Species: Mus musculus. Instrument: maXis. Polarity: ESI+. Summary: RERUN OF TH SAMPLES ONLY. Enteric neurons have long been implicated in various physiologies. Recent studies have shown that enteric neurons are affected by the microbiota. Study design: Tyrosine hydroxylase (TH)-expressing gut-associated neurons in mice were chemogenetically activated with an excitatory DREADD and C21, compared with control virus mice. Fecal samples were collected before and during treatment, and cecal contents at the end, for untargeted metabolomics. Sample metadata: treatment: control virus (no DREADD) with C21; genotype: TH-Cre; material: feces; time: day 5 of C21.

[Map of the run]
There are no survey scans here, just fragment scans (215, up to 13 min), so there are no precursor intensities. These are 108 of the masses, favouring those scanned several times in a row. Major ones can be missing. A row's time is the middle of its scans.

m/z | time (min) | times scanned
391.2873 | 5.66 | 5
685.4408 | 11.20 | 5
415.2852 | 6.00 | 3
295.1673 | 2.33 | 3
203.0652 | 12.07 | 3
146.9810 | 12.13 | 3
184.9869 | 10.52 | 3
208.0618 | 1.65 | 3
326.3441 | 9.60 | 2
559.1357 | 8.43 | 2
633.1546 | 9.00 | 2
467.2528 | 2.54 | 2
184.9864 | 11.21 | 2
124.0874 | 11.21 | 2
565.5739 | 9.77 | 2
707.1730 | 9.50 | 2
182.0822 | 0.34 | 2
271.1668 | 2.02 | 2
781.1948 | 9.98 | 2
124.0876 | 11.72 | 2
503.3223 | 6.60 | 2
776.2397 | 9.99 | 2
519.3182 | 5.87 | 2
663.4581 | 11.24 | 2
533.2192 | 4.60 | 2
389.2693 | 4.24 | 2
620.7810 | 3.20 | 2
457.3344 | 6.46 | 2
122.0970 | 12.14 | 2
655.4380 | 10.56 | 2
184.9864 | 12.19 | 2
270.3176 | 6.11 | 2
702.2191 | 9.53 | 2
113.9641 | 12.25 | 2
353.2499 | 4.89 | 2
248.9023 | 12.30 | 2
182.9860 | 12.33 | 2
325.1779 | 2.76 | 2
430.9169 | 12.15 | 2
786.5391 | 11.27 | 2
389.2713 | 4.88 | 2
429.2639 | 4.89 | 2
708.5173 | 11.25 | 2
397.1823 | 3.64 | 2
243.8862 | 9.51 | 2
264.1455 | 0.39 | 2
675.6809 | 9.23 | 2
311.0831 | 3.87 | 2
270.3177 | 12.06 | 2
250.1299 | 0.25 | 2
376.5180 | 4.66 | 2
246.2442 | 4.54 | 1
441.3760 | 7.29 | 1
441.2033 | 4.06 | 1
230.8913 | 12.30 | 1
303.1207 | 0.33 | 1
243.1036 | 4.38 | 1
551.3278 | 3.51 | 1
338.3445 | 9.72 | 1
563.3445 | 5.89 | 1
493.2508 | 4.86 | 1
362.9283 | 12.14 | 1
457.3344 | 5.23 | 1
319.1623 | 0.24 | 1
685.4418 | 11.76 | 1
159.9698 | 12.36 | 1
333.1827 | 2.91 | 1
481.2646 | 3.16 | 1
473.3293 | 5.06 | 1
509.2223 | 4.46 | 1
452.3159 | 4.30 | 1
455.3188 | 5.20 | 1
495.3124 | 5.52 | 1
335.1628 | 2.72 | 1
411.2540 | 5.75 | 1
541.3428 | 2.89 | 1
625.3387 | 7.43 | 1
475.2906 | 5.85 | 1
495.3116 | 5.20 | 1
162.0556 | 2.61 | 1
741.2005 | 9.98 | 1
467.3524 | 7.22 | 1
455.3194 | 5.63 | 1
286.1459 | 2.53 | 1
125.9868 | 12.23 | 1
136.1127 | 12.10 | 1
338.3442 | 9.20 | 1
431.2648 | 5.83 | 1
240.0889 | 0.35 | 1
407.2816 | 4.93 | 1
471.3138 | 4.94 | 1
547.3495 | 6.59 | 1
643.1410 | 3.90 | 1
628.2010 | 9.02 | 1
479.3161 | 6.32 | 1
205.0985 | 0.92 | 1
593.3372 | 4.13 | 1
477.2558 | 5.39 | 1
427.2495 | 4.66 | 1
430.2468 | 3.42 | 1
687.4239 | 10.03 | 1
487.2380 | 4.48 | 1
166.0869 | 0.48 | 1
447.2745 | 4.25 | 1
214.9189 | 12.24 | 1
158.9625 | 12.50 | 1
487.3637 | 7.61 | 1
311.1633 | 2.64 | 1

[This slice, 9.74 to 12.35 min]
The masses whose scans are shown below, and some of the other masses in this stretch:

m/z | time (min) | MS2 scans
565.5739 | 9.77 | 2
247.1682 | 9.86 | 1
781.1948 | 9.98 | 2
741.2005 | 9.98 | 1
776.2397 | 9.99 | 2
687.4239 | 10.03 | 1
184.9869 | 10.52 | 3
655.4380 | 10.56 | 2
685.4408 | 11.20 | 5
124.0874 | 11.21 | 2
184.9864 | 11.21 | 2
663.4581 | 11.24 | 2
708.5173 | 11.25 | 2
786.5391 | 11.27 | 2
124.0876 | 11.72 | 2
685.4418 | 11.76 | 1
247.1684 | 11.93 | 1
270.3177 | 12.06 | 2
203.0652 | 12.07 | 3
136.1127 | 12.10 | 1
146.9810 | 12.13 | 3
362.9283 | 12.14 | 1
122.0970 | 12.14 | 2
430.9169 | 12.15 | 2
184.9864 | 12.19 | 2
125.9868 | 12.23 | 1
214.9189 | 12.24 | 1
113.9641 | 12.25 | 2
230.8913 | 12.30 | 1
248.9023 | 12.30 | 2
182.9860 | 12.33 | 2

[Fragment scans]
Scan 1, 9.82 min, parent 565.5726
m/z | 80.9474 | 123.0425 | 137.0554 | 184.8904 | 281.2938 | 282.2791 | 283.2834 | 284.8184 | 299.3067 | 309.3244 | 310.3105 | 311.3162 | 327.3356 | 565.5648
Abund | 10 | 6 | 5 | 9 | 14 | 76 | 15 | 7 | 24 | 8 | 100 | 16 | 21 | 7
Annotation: [M+H]+ of C36H72N2O2; probably N-[2-(hexadecanoylamino)ethyl]octadecanamide, CCCCCCCCCCCCCCCCCC(=O)NCCNC(=O)CCCCCCCCCCCCCCC or a near isomer. (p = 0.73). Likely class: Fatty Acyls.
Annotated peaks:
- 281.2938: C18H37N2+
- 282.2791: C18H36NO+
- 299.3067: C18H39N2O+
- 309.3244: C20H41N2+
- 310.3105: C20H40NO+
- 327.3356: C20H43N2O+
- 565.5648: C36H73N2O2+ (precursor)

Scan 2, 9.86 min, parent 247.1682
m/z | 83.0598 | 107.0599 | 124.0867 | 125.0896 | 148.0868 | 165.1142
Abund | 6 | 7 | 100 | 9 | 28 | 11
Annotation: Best ion formula, uncertain: C12H19N6+. (p = 0.74).
Annotated peaks:
- 83.0598: C4H7N2+ (C8H12N4 lost)
- 107.0599: C6H7N2+ (C6H12N4 lost)
- 124.0867: C6H10N3+ (C6H9N3 lost)
- 148.0868: C8H10N3+ (C4H9N3 lost)

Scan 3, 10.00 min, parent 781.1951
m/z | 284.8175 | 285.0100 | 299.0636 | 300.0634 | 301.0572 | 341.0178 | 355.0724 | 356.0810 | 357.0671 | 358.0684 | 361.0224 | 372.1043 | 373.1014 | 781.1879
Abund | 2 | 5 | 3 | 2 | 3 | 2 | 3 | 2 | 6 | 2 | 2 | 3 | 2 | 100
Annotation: Likely siloxane background ion. This scan alone may not settle the call. (p = 0.93)

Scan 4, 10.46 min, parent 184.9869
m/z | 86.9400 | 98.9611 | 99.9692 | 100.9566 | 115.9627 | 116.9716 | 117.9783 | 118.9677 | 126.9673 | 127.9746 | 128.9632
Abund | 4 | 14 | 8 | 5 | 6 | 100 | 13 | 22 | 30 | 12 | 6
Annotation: Likely inorganic or metal-containing ion. (p = 0.80)

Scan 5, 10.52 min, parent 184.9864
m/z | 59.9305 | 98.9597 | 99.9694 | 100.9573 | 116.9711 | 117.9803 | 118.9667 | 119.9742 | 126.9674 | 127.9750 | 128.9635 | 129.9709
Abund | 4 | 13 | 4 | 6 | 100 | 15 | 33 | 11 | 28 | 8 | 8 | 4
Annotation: Likely inorganic or metal-containing ion. (p = 0.80)

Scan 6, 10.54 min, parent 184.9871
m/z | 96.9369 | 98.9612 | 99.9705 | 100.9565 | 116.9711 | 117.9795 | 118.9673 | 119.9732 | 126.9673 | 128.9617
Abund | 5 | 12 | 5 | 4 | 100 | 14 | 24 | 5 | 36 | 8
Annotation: Likely inorganic or metal-containing ion. (p = 0.80)

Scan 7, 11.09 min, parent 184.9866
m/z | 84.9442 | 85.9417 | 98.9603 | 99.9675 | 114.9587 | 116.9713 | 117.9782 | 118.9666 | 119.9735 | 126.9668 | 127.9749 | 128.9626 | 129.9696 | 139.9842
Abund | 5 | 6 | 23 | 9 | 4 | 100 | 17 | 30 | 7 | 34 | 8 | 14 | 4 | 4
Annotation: Likely inorganic or metal-containing ion. (p = 0.80)

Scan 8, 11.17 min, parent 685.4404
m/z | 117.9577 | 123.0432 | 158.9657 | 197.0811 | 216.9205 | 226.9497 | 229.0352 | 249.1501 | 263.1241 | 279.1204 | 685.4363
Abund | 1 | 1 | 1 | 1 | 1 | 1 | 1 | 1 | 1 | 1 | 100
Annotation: Composition C42H63NaO4P+; not identified further. This ion alone may not settle the call.

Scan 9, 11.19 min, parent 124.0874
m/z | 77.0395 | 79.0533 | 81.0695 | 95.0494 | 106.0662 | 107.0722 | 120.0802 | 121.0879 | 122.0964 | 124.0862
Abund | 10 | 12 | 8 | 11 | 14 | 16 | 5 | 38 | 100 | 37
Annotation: Best ion formula, uncertain: C6H10N3+. The call may need more than this one scan. Much of the strong signal is not assigned to this ion.

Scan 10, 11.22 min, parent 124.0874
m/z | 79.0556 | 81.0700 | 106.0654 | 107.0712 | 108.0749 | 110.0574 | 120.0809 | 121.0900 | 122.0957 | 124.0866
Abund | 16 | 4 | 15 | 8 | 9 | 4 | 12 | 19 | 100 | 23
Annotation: Best ion formula, uncertain: C6H10N3+. The call may need more than this one scan. Much of the strong signal is not assigned to this ion.

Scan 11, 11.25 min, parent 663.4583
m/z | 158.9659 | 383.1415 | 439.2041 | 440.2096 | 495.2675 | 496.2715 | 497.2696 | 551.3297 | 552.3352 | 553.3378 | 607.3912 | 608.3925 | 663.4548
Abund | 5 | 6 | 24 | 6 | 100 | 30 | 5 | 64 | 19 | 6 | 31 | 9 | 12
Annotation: [M+H]+ of Tris(2,4-di-tert-butylphenyl)phosphate (C42H63O4P); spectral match. CC(C)(C)c1ccc(OP(=O)(Oc2ccc(C(C)(C)C)cc2C(C)(C)C)Oc2ccc(C(C)(C)C)cc2C(C)(C)C)c(C(C)(C)C)c1.
Annotated peaks:
- 383.1415: C22H24O4P+
- 439.2041: C26H32O4P+
- 495.2675: C30H40O4P+ (C12H24 lost)
- 551.3297: C34H48O4P+ (C8H16 lost)
- 607.3912: C38H56O4P+ (C4H8 lost)
- 663.4548: C42H64O4P+ (precursor)

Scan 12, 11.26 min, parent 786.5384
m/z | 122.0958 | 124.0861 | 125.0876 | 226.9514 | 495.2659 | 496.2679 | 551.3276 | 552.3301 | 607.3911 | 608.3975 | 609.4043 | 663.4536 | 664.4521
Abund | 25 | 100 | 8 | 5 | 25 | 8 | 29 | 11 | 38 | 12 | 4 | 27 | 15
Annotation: Small ions: 124.0861 C6H10N3+, 122.0958 C8H12N+.

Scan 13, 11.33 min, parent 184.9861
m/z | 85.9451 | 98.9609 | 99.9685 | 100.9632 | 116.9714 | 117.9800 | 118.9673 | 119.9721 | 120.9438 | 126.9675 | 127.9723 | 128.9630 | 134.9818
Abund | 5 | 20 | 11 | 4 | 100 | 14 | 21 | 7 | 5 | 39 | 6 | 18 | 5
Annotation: Likely inorganic or metal-containing ion. (p = 0.80)

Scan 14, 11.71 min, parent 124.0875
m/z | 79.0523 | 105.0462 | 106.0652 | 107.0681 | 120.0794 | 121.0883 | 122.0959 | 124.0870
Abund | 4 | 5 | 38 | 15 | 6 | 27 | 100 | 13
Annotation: Best ion formula, uncertain: C6H10N3+. This scan alone may not settle the call. Much of the strong signal is not assigned to this ion.

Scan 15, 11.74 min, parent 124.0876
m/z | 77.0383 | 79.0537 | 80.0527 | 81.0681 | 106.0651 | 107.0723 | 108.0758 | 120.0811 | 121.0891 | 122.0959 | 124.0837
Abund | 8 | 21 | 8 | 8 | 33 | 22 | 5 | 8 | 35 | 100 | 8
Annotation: Best ion formula, uncertain: C6H10N3+. This scan alone may not settle the call. Much of the strong signal is not assigned to this ion.

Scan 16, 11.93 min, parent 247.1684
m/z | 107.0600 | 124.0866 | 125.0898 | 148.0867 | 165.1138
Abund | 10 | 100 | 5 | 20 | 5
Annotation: Best ion formula, uncertain: C12H19N6+. (p = 0.74).
Annotated peaks:
- 107.0600: C6H7N2+ (C6H12N4 lost)
- 124.0866: C6H10N3+ (C6H9N3 lost)
- 148.0867: C8H10N3+ (C4H9N3 lost)
- 165.1138: C8H13N4+ (C4H6N2 lost)

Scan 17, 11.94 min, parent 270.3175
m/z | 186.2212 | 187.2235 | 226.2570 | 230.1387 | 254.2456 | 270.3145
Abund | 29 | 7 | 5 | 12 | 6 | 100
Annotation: Composition C18H40N+; not identified further.

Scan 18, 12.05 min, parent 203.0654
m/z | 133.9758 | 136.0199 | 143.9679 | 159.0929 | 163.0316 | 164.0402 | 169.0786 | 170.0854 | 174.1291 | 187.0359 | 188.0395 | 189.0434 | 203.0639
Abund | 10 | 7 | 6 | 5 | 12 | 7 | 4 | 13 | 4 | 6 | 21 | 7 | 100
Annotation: Composition C11H11N2S+; not identified further. This scan alone may not settle the call.

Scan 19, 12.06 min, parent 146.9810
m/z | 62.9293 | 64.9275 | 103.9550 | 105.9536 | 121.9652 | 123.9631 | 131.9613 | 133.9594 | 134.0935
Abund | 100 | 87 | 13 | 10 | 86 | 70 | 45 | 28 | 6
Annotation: Likely inorganic or metal-containing ion. (p = 0.80)

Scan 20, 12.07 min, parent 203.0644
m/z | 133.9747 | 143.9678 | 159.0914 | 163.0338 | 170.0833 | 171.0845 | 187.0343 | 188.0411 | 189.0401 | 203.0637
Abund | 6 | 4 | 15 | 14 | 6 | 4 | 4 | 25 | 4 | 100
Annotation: Composition C11H11N2S+; not identified further. This scan alone may not settle the call.

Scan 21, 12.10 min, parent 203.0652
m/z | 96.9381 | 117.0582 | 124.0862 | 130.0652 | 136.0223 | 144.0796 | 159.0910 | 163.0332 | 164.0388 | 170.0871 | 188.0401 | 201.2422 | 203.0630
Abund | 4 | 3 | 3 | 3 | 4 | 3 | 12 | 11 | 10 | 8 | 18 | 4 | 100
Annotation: Composition C11H11N2S+; not identified further. This scan alone may not settle the call.

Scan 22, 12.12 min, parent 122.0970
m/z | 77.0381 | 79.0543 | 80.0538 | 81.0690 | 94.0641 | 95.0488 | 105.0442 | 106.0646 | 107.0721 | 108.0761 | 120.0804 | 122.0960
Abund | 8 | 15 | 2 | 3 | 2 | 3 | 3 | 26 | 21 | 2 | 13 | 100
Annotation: Level 3: related to the [M+H]+ ion of 3,5-Dimethylpyridine, Cc1cncc(C)c1, with +CH2 (+14.0157 Da). Ion C8H12N+, neutral C8H11N. Most simply one more CH2 (methylated form or homolog), position undetermined. The scaffold is a hypothesis.
Annotated peaks:
- 77.0381: C6H5+ (C2H7N lost)
- 79.0543: C6H7+ (C2H5N lost)
- 81.0690: C6H9+ (C2H3N lost)
- 94.0641: C6H8N+ (C2H4 lost)
- 106.0646: C7H8N+ (CH4 lost)
- 107.0721: C7H9N+•
- 122.0960: C8H12N+ (precursor)

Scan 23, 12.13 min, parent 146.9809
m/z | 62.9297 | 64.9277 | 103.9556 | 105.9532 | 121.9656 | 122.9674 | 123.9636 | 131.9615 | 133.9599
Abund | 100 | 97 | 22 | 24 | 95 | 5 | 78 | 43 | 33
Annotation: Likely inorganic or metal-containing ion. (p = 0.80)

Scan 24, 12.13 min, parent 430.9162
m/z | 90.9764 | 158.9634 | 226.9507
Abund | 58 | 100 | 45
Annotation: Likely salt cluster ion. (p = 0.84)

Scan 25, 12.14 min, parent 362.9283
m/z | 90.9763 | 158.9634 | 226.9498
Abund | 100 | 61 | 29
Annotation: Likely salt cluster ion. (p = 0.94)

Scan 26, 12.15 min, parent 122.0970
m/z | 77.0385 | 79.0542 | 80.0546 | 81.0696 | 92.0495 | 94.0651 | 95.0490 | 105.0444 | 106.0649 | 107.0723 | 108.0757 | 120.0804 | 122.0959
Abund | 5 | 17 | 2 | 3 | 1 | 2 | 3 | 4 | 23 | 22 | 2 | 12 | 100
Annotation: Ion C8H12N+, likely [M+H]+ of C8H11N; structure open. (p = 0.89).
Annotated peaks:
- 77.0385: C6H5+ (C2H7N lost)
- 79.0542: C6H7+ (C2H5N lost)
- 81.0696: C6H9+ (C2H3N lost)
- 92.0495: C6H6N+ (C2H6 lost)
- 94.0651: C6H8N+ (C2H4 lost)
- 106.0649: C7H8N+ (CH4 lost)
- 107.0723: C7H9N+•
- 122.0959: C8H12N+ (precursor)
Possible structures for C8H11N [M+H]+ (probability):
- 2,4,6-Trimethylpyridine, Cc1cc(C)nc(C)c1, p=0.21
- 3,5-Xylidine, Cc1cc(C)cc(N)c1, p=0.04
- 2,3-Xylidine, Cc1cccc(N)c1C, p=0.03
- 2,4-Dimethylaniline, Cc1ccc(N)c(C)c1, p=0.03
- something else, p=0.69

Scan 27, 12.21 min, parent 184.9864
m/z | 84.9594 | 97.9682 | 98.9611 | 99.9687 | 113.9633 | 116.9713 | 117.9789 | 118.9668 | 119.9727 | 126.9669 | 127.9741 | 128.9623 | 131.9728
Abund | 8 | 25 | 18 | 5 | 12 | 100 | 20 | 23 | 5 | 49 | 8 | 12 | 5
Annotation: Likely inorganic or metal-containing ion. (p = 0.80)

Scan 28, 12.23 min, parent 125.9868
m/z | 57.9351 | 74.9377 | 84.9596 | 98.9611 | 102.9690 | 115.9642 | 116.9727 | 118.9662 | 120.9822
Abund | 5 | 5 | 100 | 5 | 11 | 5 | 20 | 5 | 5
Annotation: Likely inorganic or metal-containing ion. (p = 0.80)

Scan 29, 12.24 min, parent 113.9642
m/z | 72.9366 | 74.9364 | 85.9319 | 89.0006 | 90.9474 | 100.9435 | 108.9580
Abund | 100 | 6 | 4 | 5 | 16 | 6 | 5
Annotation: Likely inorganic or metal-containing ion. (p = 0.80)

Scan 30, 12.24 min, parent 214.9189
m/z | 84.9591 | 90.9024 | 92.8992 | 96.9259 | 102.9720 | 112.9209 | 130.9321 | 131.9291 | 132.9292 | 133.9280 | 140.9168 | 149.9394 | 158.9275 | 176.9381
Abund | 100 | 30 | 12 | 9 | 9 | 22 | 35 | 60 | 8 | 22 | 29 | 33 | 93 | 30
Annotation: Likely inorganic or metal-containing ion. (p = 0.80)

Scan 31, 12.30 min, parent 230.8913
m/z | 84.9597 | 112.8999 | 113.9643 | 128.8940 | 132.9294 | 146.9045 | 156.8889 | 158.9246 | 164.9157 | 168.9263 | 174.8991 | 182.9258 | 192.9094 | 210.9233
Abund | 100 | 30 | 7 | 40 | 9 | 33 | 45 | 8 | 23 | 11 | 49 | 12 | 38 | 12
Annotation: Likely inorganic or metal-containing ion. (p = 0.80)

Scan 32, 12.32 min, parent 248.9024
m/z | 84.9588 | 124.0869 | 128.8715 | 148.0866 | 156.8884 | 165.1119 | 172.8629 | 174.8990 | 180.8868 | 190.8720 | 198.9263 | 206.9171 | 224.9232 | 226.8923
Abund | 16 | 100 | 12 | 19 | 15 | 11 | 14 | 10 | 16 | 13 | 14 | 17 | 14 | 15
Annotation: Likely inorganic or metal-containing ion. (p = 0.80)

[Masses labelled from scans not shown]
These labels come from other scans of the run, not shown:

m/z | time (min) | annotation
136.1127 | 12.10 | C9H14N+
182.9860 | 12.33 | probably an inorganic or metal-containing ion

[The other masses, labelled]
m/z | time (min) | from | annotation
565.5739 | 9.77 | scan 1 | likely N-[2-(hexadecanoylamino)ethyl]octadecanamide or an isomer, C36H72N2O2 [M+H]+, usually a lab contaminant
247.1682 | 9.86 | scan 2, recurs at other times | tentatively C12H19N6+ (perhaps background, or a peak's tail)
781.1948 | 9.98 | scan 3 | probably a siloxane background ion
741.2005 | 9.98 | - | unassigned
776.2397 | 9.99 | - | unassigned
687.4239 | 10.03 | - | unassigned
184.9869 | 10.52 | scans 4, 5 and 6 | probably an inorganic or metal-containing ion
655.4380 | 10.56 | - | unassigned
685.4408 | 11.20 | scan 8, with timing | probably [M+Na]+ of the molecule that gives 663.4581 (putatively Tris(2,4-di-tert-butylphenyl)phosphate), usually a lab contaminant
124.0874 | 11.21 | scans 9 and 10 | tentatively C6H10N3+ (the spectrum may be mixed)
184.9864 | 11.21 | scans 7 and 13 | probably an inorganic or metal-containing ion
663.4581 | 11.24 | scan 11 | putatively Tris(2,4-di-tert-butylphenyl)phosphate, C42H63O4P [M+H]+, usually a lab contaminant
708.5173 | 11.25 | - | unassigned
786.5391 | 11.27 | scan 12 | unassigned
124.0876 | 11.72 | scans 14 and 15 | tentatively C6H10N3+ (the spectrum may be mixed)
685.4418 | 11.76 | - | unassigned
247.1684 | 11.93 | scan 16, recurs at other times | tentatively C12H19N6+ (perhaps background, or a peak's tail)
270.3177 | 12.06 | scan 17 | probably C18H40N+
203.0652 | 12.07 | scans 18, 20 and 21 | probably C11H11N2S+
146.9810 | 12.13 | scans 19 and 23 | probably an inorganic or metal-containing ion
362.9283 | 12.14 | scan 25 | probably a salt cluster ion
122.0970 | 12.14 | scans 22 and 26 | probably C8H11N [M+H]+
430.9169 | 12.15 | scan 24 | probably a salt cluster ion
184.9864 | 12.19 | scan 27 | probably an inorganic or metal-containing ion
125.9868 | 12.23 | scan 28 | probably an inorganic or metal-containing ion
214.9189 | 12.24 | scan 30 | probably an inorganic or metal-containing ion
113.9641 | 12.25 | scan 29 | probably an inorganic or metal-containing ion
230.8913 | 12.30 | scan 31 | probably an inorganic or metal-containing ion
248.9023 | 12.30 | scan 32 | probably an inorganic or metal-containing ion

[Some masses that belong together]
- At 11.24 min, 2 masses probably come from one molecule, putatively Tris(2,4-di-tert-butylphenyl)phosphate (C42H63O4P), usually a lab contaminant: 663.4581 [M+H]+ and 685.4408 [M+Na]+.